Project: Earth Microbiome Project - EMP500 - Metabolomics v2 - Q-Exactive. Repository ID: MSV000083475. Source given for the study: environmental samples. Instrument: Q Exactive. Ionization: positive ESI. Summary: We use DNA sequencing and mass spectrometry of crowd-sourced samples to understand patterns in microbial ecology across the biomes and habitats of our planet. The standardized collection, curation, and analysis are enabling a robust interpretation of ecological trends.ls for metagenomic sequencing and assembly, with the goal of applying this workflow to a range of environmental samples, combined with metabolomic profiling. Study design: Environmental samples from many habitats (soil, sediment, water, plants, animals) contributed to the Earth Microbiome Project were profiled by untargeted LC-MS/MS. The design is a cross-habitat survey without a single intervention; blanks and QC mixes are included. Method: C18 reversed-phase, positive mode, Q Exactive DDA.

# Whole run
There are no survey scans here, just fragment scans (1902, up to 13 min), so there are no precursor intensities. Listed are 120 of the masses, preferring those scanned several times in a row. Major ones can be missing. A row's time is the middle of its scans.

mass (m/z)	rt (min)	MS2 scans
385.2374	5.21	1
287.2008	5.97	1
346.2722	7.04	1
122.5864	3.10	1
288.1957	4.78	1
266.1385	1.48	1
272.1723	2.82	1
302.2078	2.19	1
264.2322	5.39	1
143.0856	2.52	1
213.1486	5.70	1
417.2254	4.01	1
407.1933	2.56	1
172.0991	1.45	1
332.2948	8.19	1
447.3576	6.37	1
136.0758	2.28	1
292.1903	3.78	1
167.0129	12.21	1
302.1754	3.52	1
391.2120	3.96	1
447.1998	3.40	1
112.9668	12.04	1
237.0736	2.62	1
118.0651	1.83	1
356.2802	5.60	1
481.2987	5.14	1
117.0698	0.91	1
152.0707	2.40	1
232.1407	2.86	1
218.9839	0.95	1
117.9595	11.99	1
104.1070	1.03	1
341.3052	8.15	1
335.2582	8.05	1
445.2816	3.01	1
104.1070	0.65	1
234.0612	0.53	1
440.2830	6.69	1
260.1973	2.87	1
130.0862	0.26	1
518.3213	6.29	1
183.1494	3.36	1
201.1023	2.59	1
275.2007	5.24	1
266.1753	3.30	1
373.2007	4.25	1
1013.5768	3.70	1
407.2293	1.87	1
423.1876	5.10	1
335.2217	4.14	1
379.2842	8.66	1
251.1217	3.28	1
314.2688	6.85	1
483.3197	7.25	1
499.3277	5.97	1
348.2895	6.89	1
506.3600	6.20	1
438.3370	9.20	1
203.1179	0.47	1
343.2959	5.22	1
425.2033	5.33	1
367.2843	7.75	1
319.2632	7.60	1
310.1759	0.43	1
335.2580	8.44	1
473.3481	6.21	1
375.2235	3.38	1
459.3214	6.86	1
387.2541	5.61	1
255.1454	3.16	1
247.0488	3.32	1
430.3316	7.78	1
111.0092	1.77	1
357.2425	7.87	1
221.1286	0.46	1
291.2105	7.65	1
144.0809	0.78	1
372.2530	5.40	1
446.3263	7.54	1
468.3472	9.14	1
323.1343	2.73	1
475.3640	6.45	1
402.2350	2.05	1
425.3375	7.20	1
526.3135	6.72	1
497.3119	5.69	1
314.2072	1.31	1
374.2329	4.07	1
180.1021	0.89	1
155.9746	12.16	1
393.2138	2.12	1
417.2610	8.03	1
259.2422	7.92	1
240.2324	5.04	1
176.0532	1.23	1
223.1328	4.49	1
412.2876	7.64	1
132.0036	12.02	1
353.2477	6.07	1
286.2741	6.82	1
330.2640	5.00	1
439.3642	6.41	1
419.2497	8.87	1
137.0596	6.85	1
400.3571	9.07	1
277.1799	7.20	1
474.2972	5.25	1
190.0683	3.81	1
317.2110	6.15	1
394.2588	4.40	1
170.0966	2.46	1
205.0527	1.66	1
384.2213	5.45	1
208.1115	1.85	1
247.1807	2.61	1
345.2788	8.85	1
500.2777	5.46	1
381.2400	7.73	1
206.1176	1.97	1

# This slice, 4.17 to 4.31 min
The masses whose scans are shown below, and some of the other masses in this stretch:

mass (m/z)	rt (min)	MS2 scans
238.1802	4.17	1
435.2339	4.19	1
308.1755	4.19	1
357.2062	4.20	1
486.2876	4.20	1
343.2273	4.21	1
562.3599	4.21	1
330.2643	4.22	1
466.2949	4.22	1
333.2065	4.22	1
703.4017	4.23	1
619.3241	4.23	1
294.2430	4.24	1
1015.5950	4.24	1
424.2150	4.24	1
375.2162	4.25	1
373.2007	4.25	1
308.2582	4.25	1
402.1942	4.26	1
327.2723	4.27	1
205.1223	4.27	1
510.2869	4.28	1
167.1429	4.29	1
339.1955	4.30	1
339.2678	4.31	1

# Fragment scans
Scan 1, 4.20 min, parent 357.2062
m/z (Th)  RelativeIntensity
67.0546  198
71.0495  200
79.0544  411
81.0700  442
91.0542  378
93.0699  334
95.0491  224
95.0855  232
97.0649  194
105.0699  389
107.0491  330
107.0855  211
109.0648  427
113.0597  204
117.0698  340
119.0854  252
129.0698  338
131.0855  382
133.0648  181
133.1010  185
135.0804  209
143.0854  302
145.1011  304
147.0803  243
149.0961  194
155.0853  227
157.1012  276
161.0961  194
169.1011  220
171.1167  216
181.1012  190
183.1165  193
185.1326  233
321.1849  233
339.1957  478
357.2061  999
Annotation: Composition C22H29O4+; not identified further. Estimated probability 0.94.
Peak assignments:
67.0546: C5H7+
71.0495: C4H7O+
79.0544: C6H7+
81.0700: C6H9+
91.0542: C7H7+
93.0699: C7H9+
95.0491: C6H7O+
95.0855: C7H11+
97.0649: C6H9O+
105.0699: C8H9+
107.0491: C7H7O+
107.0855: C8H11+
109.0648: C7H9O+
113.0597: C6H9O2+
117.0698: C9H9+
119.0854: C9H11+
129.0698: C10H9+
131.0855: C10H11+
133.0648: C9H9O+
133.1010: C10H13+
135.0804: C9H11O+
143.0854: C11H11+
145.1011: C11H13+
147.0803: C10H11O+
149.0961: C10H13O+
155.0853: C12H11+
157.1012: C12H13+
161.0961: C11H13O+ (loss of C11H16O3)
169.1011: C13H13+ (loss of C9H16O4)
171.1167: C13H15+ (loss of C9H14O4)
181.1012: C14H13+ (loss of C8H16O4)
183.1165: C14H15+ (loss of C8H14O4)
185.1326: C14H17+ (loss of C8H12O4)
321.1849: C22H25O2+ (loss of 2 H2O)
339.1957: C22H27O3+ (loss of H2O)
357.2061: precursor

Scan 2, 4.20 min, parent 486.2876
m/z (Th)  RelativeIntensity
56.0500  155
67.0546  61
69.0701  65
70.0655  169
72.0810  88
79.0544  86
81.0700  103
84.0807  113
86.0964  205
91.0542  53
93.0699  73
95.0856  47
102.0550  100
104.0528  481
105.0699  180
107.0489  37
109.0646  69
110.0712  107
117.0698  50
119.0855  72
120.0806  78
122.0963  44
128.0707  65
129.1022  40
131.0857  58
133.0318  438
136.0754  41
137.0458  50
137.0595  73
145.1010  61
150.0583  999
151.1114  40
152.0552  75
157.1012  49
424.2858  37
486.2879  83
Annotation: Tentative composition C25H44NO6S+. Estimated probability 0.89. Class: Carboxylic acids and derivatives.
Peak assignments:
56.0500: C3H6N+
67.0546: C5H7+
69.0701: C5H9+
70.0655: C4H8N+
72.0810: C4H10N+
79.0544: C6H7+
81.0700: C6H9+
84.0807: C5H10N+
86.0964: C5H12N+
91.0542: C7H7+
93.0699: C7H9+
95.0856: C7H11+
102.0550: C4H8NO2+
104.0528: C4H10NS+
105.0699: C8H9+
109.0646: C7H9O+
117.0698: C9H9+
119.0855: C9H11+
120.0806: C8H10N+
122.0963: C8H12N+
128.0707: C6H10NO2+
131.0857: C10H11+
133.0318: C5H9O2S+
136.0754: C8H10NO+
137.0595: C8H9O2+
145.1010: C11H13+
150.0583: C5H12NO2S+
151.1114: C10H15O+
152.0552: C4H10NO5+
157.1012: C12H13+
486.2879: precursor

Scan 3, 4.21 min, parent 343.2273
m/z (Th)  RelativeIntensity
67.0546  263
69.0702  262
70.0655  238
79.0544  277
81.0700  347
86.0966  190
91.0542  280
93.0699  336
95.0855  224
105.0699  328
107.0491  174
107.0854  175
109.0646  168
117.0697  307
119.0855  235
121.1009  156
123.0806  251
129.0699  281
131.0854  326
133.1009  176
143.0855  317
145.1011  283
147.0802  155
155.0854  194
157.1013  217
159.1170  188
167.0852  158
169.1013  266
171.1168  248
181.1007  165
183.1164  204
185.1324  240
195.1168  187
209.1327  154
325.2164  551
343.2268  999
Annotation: Losses from the precursor: H2O to 325.2164. Low-mass fragments fit 171.1168 C13H15+, 169.1013 C13H13+, 159.1170 C12H15+, 157.1013 C12H13+, 155.0854 C12H11+, 145.1011 C11H13+, 143.0855 C11H11+, 133.1009 C10H13+, 131.0854 C10H11+, 129.0699 C10H9+, 123.0806 C8H11O+, 121.1009 C9H13+, 119.0855 C9H11+, 117.0697 C9H9+, 109.0646 C7H9O+, 107.0854 C8H11+, 107.0491 C7H7O+, 105.0699 C8H9+, 95.0855 C7H11+, 93.0699 C7H9+, 91.0542 C7H7+, 86.0966 C5H12N+, 81.0700 C6H9+, 79.0544 C6H7+, 70.0655 C4H8N+, 69.0702 C5H9+, 67.0546 C5H7+. Possible markers: 91.0542 (benzyl or tropylium), 86.0966 (leucine or isoleucine immonium), 70.0655 (proline immonium).

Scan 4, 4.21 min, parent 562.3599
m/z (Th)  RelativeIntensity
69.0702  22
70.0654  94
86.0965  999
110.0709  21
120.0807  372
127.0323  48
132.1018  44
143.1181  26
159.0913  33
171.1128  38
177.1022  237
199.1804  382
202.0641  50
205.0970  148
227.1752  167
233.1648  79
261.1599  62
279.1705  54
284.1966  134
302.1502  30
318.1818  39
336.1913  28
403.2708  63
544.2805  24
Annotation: Tentatively CCC(C)C(NC(=O)C(CC(C)C)NC(=O)CNC(=O)C(N)CC(C)C)C(=O)NC(Cc1ccccc1)C(=O)O or a related isomer (C29H47N5O6, [M+H]+). Estimated probability 0.52.
Peak assignments:
70.0654: C4H8N+
86.0965: C5H12N+
120.0807: C8H10N+
132.1018: C6H14NO2+
177.1022: C10H13N2O+
199.1804: C11H23N2O+
205.0970: C11H13N2O2+
227.1752: C12H23N2O2+
233.1648: C14H21N2O+
261.1599: C15H21N2O2+
279.1705: C15H23N2O3+
284.1966: C14H26N3O3+
403.2708: C22H35N4O3+ (loss of C7H13NO3)

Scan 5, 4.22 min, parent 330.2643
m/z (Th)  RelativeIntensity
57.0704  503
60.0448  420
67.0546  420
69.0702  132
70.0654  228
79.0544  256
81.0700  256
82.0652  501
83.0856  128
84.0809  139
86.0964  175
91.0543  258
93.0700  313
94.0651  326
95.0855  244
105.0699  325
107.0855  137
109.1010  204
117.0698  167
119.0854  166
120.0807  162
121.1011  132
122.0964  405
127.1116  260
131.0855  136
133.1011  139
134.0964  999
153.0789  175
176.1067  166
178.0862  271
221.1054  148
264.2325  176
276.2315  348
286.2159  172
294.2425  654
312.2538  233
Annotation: Likely formula C18H35NO4 ([M+H]+, ion C18H36NO4+). Estimated probability 0.93.
Peak assignments:
57.0704: C4H9+
60.0448: C2H6NO+
67.0546: C5H7+
69.0702: C5H9+
70.0654: C4H8N+
79.0544: C6H7+
81.0700: C6H9+
82.0652: C5H8N+
83.0856: C6H11+
84.0809: C5H10N+
86.0964: C5H12N+
91.0543: C7H7+
93.0700: C7H9+
94.0651: C6H8N+
95.0855: C7H11+
105.0699: C8H9+
107.0855: C8H11+
109.1010: C8H13+
117.0698: C9H9+
119.0854: C9H11+
120.0807: C8H10N+
121.1011: C9H13+
122.0964: C8H12N+
127.1116: C8H15O+
131.0855: C10H11+
133.1011: C10H13+
134.0964: C9H12N+
153.0789: C8H11NO2+•
176.1067: C11H14NO+
264.2325: C17H30NO+
276.2315: C18H30NO+ (loss of 3 H2O)
294.2425: C18H32NO2+ (loss of 2 H2O)
312.2538: C18H34NO3+ (loss of H2O)

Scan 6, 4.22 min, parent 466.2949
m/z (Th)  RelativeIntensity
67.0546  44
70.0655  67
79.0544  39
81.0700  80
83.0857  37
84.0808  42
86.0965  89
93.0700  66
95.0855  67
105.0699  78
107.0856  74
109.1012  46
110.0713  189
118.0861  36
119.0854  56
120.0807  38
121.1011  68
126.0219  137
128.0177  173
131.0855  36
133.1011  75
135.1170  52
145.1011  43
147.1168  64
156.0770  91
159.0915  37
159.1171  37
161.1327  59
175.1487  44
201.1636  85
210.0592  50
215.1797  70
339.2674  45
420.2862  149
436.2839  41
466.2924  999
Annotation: Losses from the precursor: CH2O to 436.2839. Low-mass fragments fit 161.1327 C12H17+, 159.1171 C12H15+, 159.0915 C10H11N2+, 156.0770 C6H10N3O2+, 147.1168 C11H15+, 145.1011 C11H13+, 135.1170 C10H15+, 133.1011 C10H13+, 131.0855 C10H11+, 121.1011 C9H13+, 120.0807 C8H10N+, 119.0854 C9H11+, 118.0861 C5H12NO2+, 110.0713 C5H8N3+, 109.1012 C8H13+, 107.0856 C8H11+, 105.0699 C8H9+, 95.0855 C7H11+, 93.0700 C7H9+, 86.0965 C5H12N+, 84.0808 C5H10N+, 83.0857 C6H11+, 81.0700 C6H9+, 79.0544 C6H7+, 70.0655 C4H8N+, 67.0546 C5H7+. Possible markers: 159.0915 (tryptophan immonium), 120.0807 (phenylalanine immonium), 110.0713 (histidine immonium).

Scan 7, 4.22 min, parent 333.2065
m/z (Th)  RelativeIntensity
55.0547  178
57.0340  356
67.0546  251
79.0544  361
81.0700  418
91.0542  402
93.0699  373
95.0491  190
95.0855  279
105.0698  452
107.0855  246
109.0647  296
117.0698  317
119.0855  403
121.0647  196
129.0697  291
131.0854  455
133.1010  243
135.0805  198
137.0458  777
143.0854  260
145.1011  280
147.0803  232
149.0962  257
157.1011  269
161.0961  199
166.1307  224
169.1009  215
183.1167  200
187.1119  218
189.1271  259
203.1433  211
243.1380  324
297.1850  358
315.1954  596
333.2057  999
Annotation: Composition C20H29O4+; not identified further. Estimated probability 1.00.
Peak assignments:
55.0547: C4H7+
57.0340: C3H5O+
67.0546: C5H7+
79.0544: C6H7+
81.0700: C6H9+
91.0542: C7H7+
93.0699: C7H9+
95.0491: C6H7O+
95.0855: C7H11+
105.0698: C8H9+
107.0855: C8H11+
109.0647: C7H9O+
117.0698: C9H9+
119.0855: C9H11+
121.0647: C8H9O+
129.0697: C10H9+
131.0854: C10H11+
133.1010: C10H13+
135.0805: C9H11O+ (loss of C11H18O3)
143.0854: C11H11+ (loss of C9H18O4)
145.1011: C11H13+ (loss of C9H16O4)
147.0803: C10H11O+ (loss of C10H18O3)
149.0962: C10H13O+ (loss of C10H16O3)
157.1011: C12H13+ (loss of C8H16O4)
161.0961: C11H13O+ (loss of C9H16O3)
169.1009: C13H13+ (loss of C7H16O4)
183.1167: C14H15+ (loss of C6H14O4)
187.1119: C13H15O+ (loss of C7H14O3)
189.1271: C13H17O+ (loss of C7H12O3)
203.1433: C14H19O+ (loss of C6H10O3)
243.1380: C16H19O2+ (loss of C4H10O2)
297.1850: C20H25O2+ (loss of 2 H2O)
315.1954: C20H27O3+ (loss of H2O)
333.2057: precursor

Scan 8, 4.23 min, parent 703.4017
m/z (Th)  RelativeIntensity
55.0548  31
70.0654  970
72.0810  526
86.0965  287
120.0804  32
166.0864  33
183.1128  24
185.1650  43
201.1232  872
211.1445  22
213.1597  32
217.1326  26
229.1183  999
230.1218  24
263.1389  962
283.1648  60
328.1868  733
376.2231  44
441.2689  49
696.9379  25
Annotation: Likely formula C35H54N6O9 ([M+H]+, ion C35H55N6O9+). Estimated probability 0.98. Class: Polypeptides.
Peak assignments:
70.0654: C4H8N+
72.0810: C4H10N+
86.0965: C5H12N+
185.1650: C10H21N2O+
201.1232: C9H17N2O3+
229.1183: C10H17N2O4+
263.1389: C14H19N2O3+
283.1648: C14H23N2O4+
328.1868: C15H26N3O5+
376.2231: C20H30N3O4+

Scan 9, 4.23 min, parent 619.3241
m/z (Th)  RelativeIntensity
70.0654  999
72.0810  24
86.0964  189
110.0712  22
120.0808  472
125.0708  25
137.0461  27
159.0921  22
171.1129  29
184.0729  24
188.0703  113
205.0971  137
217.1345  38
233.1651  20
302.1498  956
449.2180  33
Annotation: Likely formula C33H42N6O6 ([M+H]+, ion C33H43N6O6+). Estimated probability 0.99.
Peak assignments:
70.0654: C4H8N+
86.0964: C5H12N+
120.0808: C8H10N+
188.0703: C11H10NO2+
205.0971: C11H13N2O2+
302.1498: C16H20N3O3+

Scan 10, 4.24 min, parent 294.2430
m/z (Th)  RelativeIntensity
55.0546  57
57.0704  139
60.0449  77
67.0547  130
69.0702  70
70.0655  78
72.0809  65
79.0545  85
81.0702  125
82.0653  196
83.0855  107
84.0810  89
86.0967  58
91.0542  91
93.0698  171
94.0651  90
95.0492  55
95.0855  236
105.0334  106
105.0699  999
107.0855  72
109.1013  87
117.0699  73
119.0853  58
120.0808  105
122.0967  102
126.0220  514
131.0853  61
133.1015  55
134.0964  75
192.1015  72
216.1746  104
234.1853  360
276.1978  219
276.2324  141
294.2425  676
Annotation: Comes out with scan 5, and the two masses fit one molecule, C18H35NO4, as [M+H]+ there and [M+H-2H2O]+ here. That would make the ion C18H32NO2+.
Peak assignments:
55.0546: C4H7+
57.0704: C4H9+
67.0547: C5H7+
69.0702: C5H9+
79.0545: C6H7+
81.0702: C6H9+
83.0855: C6H11+
91.0542: C7H7+
93.0698: C7H9+
95.0492: C6H7O+ (loss of C12H25NO)
95.0855: C7H11+ (loss of C11H21NO2)
105.0334: C7H5O+
105.0699: C8H9+ (loss of C10H23NO2)
107.0855: C8H11+ (loss of C10H21NO2)
109.1013: C8H13+ (loss of C10H19NO2)
117.0699: C9H9+
119.0853: C9H11+ (loss of C9H21NO2)
131.0853: C10H11+
133.1015: C10H13+ (loss of C8H19NO2)
216.1746: C15H22N+
234.1853: C15H24NO+ (loss of C3H8O)
276.2324: C18H30NO+ (loss of H2O)
294.2425: precursor

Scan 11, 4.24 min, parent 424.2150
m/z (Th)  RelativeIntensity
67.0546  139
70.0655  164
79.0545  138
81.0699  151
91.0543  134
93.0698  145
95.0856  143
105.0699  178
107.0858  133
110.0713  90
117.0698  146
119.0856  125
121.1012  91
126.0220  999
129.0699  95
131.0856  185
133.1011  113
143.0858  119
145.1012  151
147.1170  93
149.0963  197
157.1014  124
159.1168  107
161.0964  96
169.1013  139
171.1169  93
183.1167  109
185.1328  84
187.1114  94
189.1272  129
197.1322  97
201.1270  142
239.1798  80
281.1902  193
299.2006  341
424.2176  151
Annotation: Level 3: related to FA 20:5 amide of taurine, with +O -H2 (+13.9793 Da). Likely C22H33NO5S, observed as [M+H]+. The formula is firmer than the structure.
Peak assignments:
79.0545: C6H7+
81.0699: C6H9+
91.0543: C7H7+
93.0698: C7H9+
95.0856: C7H11+
105.0699: C8H9+
107.0858: C8H11+
117.0698: C9H9+
119.0856: C9H11+
121.1012: C9H13+
126.0220: C2H8NO3S+
129.0699: C10H9+
131.0856: C10H11+
133.1011: C10H13+
143.0858: C11H11+
145.1012: C11H13+
147.1170: C11H15+
149.0963: C10H13O+
157.1014: C12H13+
159.1168: C12H15+
161.0964: C11H13O+
169.1013: C13H13+
171.1169: C13H15+
183.1167: C14H15+
185.1328: C14H17+
187.1114: C13H15O+
189.1272: C13H17O+
197.1322: C15H17+
201.1270: C14H17O+
281.1902: C20H25O+
299.2006: C20H27O2+ (loss of C2H7NO3S)
424.2176: precursor

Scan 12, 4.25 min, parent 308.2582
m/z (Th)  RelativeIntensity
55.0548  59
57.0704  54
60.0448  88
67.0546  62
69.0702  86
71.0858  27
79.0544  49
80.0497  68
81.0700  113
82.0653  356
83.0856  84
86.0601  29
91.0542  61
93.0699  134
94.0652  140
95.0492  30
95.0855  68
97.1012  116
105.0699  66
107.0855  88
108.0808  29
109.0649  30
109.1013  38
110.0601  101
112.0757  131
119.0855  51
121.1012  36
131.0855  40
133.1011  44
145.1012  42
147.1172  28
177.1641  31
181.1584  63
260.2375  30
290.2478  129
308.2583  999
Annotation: Composition C19H34NO2+; not identified further. Estimated probability 0.99.
Peak assignments:
55.0548: C4H7+
57.0704: C4H9+
60.0448: C2H6NO+
67.0546: C5H7+
69.0702: C5H9+
71.0858: C5H11+
79.0544: C6H7+
80.0497: C5H6N+
81.0700: C6H9+
82.0653: C5H8N+
83.0856: C6H11+
86.0601: C4H8NO+
91.0542: C7H7+
93.0699: C7H9+
94.0652: C6H8N+
95.0492: C6H7O+
95.0855: C7H11+
97.1012: C7H13+
105.0699: C8H9+
107.0855: C8H11+
108.0808: C7H10N+
109.0649: C7H9O+ (loss of C12H25NO)
109.1013: C8H13+ (loss of C11H21NO2)
110.0601: C6H8NO+ (loss of C13H26O)
112.0757: C6H10NO+ (loss of C13H24O)
119.0855: C9H11+ (loss of C10H23NO2)
121.1012: C9H13+ (loss of C10H21NO2)
131.0855: C10H11+
133.1011: C10H13+ (loss of C9H21NO2)
145.1012: C11H13+
147.1172: C11H15+ (loss of C8H19NO2)
177.1641: C13H21+ (loss of C6H13NO2)
181.1584: C12H21O+ (loss of C7H13NO)
260.2375: C18H30N+ (loss of CH4O2)
290.2478: C19H32NO+ (loss of H2O)
308.2583: precursor

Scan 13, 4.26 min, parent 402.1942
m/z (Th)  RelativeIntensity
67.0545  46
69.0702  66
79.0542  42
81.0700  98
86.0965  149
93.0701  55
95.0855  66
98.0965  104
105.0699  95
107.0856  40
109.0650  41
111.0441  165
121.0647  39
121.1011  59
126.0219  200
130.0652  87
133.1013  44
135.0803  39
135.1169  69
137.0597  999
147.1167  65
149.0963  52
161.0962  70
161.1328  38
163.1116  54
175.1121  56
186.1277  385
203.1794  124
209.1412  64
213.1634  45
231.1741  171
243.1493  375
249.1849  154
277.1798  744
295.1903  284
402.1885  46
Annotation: Candidate ion formulas, none certain: C19H32NO6S+ 0.58. If C19H32NO6S+: assigned product ions: 295.1903 C17H27O4+, 277.1798 C17H25O3+, 249.1849 C16H25O2+, 231.1741 C16H23O+, 213.1634 C16H21+, 203.1794 C15H23+, 186.1277 C13H16N+, 175.1121 C12H15O+, 163.1116 C11H15O+, 161.0962 C11H13O+, 149.0963 C10H13O+, 147.1167 C11H15+, 137.0597 C8H9O2+, 135.1169 C10H15+, 133.1013 C10H13+, 130.0652 C9H8N+, 126.0219 C2H8NO3S+, 121.1011 C9H13+, 111.0441 C6H7O2+, 109.0650 C7H9O+, 107.0856 C8H11+, 105.0699 C8H9+, 98.0965 C6H12N+, 95.0855 C7H11+, 93.0701 C7H9+, 86.0965 C5H12N+, 81.0700 C6H9+, 79.0542 C6H7+, 69.0702 C5H9+, 67.0545 C5H7+.

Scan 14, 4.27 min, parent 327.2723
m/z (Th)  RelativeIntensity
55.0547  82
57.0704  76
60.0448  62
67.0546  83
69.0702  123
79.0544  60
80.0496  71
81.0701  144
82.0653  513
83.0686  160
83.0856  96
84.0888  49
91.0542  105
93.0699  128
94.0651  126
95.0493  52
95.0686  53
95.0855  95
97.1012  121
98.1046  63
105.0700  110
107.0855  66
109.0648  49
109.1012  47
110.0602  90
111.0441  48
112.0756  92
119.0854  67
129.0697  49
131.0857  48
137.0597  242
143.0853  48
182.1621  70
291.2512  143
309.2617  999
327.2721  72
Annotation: Tentative composition C19H36NO3+. What was isolated is the M+1 isotope of that ion. Estimated probability 0.61.

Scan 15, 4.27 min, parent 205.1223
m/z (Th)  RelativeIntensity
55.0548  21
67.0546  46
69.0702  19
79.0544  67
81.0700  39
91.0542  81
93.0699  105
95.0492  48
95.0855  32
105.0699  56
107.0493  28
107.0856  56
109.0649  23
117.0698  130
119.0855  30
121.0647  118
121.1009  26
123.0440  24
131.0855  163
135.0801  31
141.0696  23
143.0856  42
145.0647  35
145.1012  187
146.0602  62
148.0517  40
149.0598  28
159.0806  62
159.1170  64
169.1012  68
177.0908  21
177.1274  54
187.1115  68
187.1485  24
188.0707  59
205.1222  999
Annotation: A weak lead: FA 13:4;O, C13H18O3, [M+H-H2O]+. Estimated probability 0.67.
Peak assignments:
55.0548: C4H7+ (loss of C9H10O2)
67.0546: C5H7+ (loss of C8H10O2)
69.0702: C5H9+ (loss of C8H8O2)
79.0544: C6H7+ (loss of C7H10O2)
81.0700: C6H9+ (loss of C7H8O2)
91.0542: C7H7+ (loss of C6H10O2)
93.0699: C7H9+ (loss of C6H8O2)
95.0492: C6H7O+ (loss of C7H10O)
95.0855: C7H11+ (loss of C6H6O2)
105.0699: C8H9+ (loss of C5H8O2)
107.0493: C7H7O+ (loss of C6H10O)
107.0856: C8H11+ (loss of C5H6O2)
109.0649: C7H9O+ (loss of C6H8O)
117.0698: C9H9+ (loss of C4H8O2)
119.0855: C9H11+ (loss of C4H6O2)
121.0647: C8H9O+ (loss of C5H8O)
121.1009: C9H13+ (loss of C4H4O2)
123.0440: C7H7O2+ (loss of C6H10)
131.0855: C10H11+ (loss of C3H6O2)
135.0801: C9H11O+ (loss of C4H6O)
141.0696: C11H9+
143.0856: C11H11+ (loss of C2H6O2)
145.0647: C10H9O+ (loss of C3H8O)
145.1012: C11H13+ (loss of C2H4O2)
148.0517: C9H8O2+•
149.0598: C9H9O2+ (loss of C4H8)
159.0806: C11H11O+ (loss of C2H6O)
159.1170: C12H15+ (loss of CH2O2)
169.1012: C13H13+ (loss of 2 H2O)
177.0908: C11H13O2+ (loss of C2H4)
177.1274: C12H17O+ (loss of CO)
187.1115: C13H15O+ (loss of H2O)
205.1222: precursor

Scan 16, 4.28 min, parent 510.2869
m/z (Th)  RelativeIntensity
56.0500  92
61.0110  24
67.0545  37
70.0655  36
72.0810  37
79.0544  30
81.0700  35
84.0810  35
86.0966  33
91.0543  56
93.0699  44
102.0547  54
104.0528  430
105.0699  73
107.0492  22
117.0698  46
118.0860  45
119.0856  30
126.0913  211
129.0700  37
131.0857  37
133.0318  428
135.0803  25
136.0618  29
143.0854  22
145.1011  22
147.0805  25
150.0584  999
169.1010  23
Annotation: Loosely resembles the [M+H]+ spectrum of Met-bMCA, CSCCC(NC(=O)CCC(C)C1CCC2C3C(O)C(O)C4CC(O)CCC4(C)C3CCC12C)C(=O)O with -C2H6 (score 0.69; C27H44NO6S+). Candidate ion formulas, none certain: C27H44NO6S+ 0.24. Low-mass fragments fit 126.0913 C7H12NO+, 105.0699 C8H9+, 102.0547 C4H8NO2+, 91.0543 C7H7+.

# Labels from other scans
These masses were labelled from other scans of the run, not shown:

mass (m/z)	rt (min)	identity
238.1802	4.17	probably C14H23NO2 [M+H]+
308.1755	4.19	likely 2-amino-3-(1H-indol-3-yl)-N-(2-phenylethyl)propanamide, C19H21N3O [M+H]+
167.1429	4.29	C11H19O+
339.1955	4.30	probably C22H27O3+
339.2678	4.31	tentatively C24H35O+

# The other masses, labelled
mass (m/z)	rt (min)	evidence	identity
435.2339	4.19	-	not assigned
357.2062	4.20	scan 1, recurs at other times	C22H29O4+ (perhaps background, or a peak's tail)
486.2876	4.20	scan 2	tentatively C25H44NO6S+
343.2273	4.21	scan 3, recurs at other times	not assigned (perhaps background, or a peak's tail)
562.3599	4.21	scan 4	tentatively CCC(C)C(NC(=O)C(CC(C)C)NC(=O)CNC(=O)C(N)CC(C)C)C(=O)NC(Cc1ccccc1)C(=O)O or an isomer, C29H47N5O6 [M+H]+
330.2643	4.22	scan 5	probably C18H35NO4 [M+H]+
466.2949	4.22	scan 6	not assigned
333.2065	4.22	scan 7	C20H29O4+
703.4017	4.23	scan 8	probably C35H54N6O9 [M+H]+
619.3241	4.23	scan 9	probably C33H42N6O6 [M+H]+
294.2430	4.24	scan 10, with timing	probably [M+H-2H2O]+ of the molecule that gives 330.2643 (C18H35NO4)
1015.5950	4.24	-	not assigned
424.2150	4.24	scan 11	probably C22H33NO5S [M+H]+
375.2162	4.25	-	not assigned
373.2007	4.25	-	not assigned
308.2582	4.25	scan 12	C19H34NO2+
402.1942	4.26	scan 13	not assigned
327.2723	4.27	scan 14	perhaps an isotope peak of C19H36NO3+
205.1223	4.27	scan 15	tentatively FA 13:4;O, C13H18O3 [M+H-H2O]+
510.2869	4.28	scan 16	not assigned

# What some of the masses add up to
- At 4.22 min, 2 masses probably come from one molecule, C18H35NO4: 330.2643 [M+H]+ and 294.2430 [M+H-2H2O]+.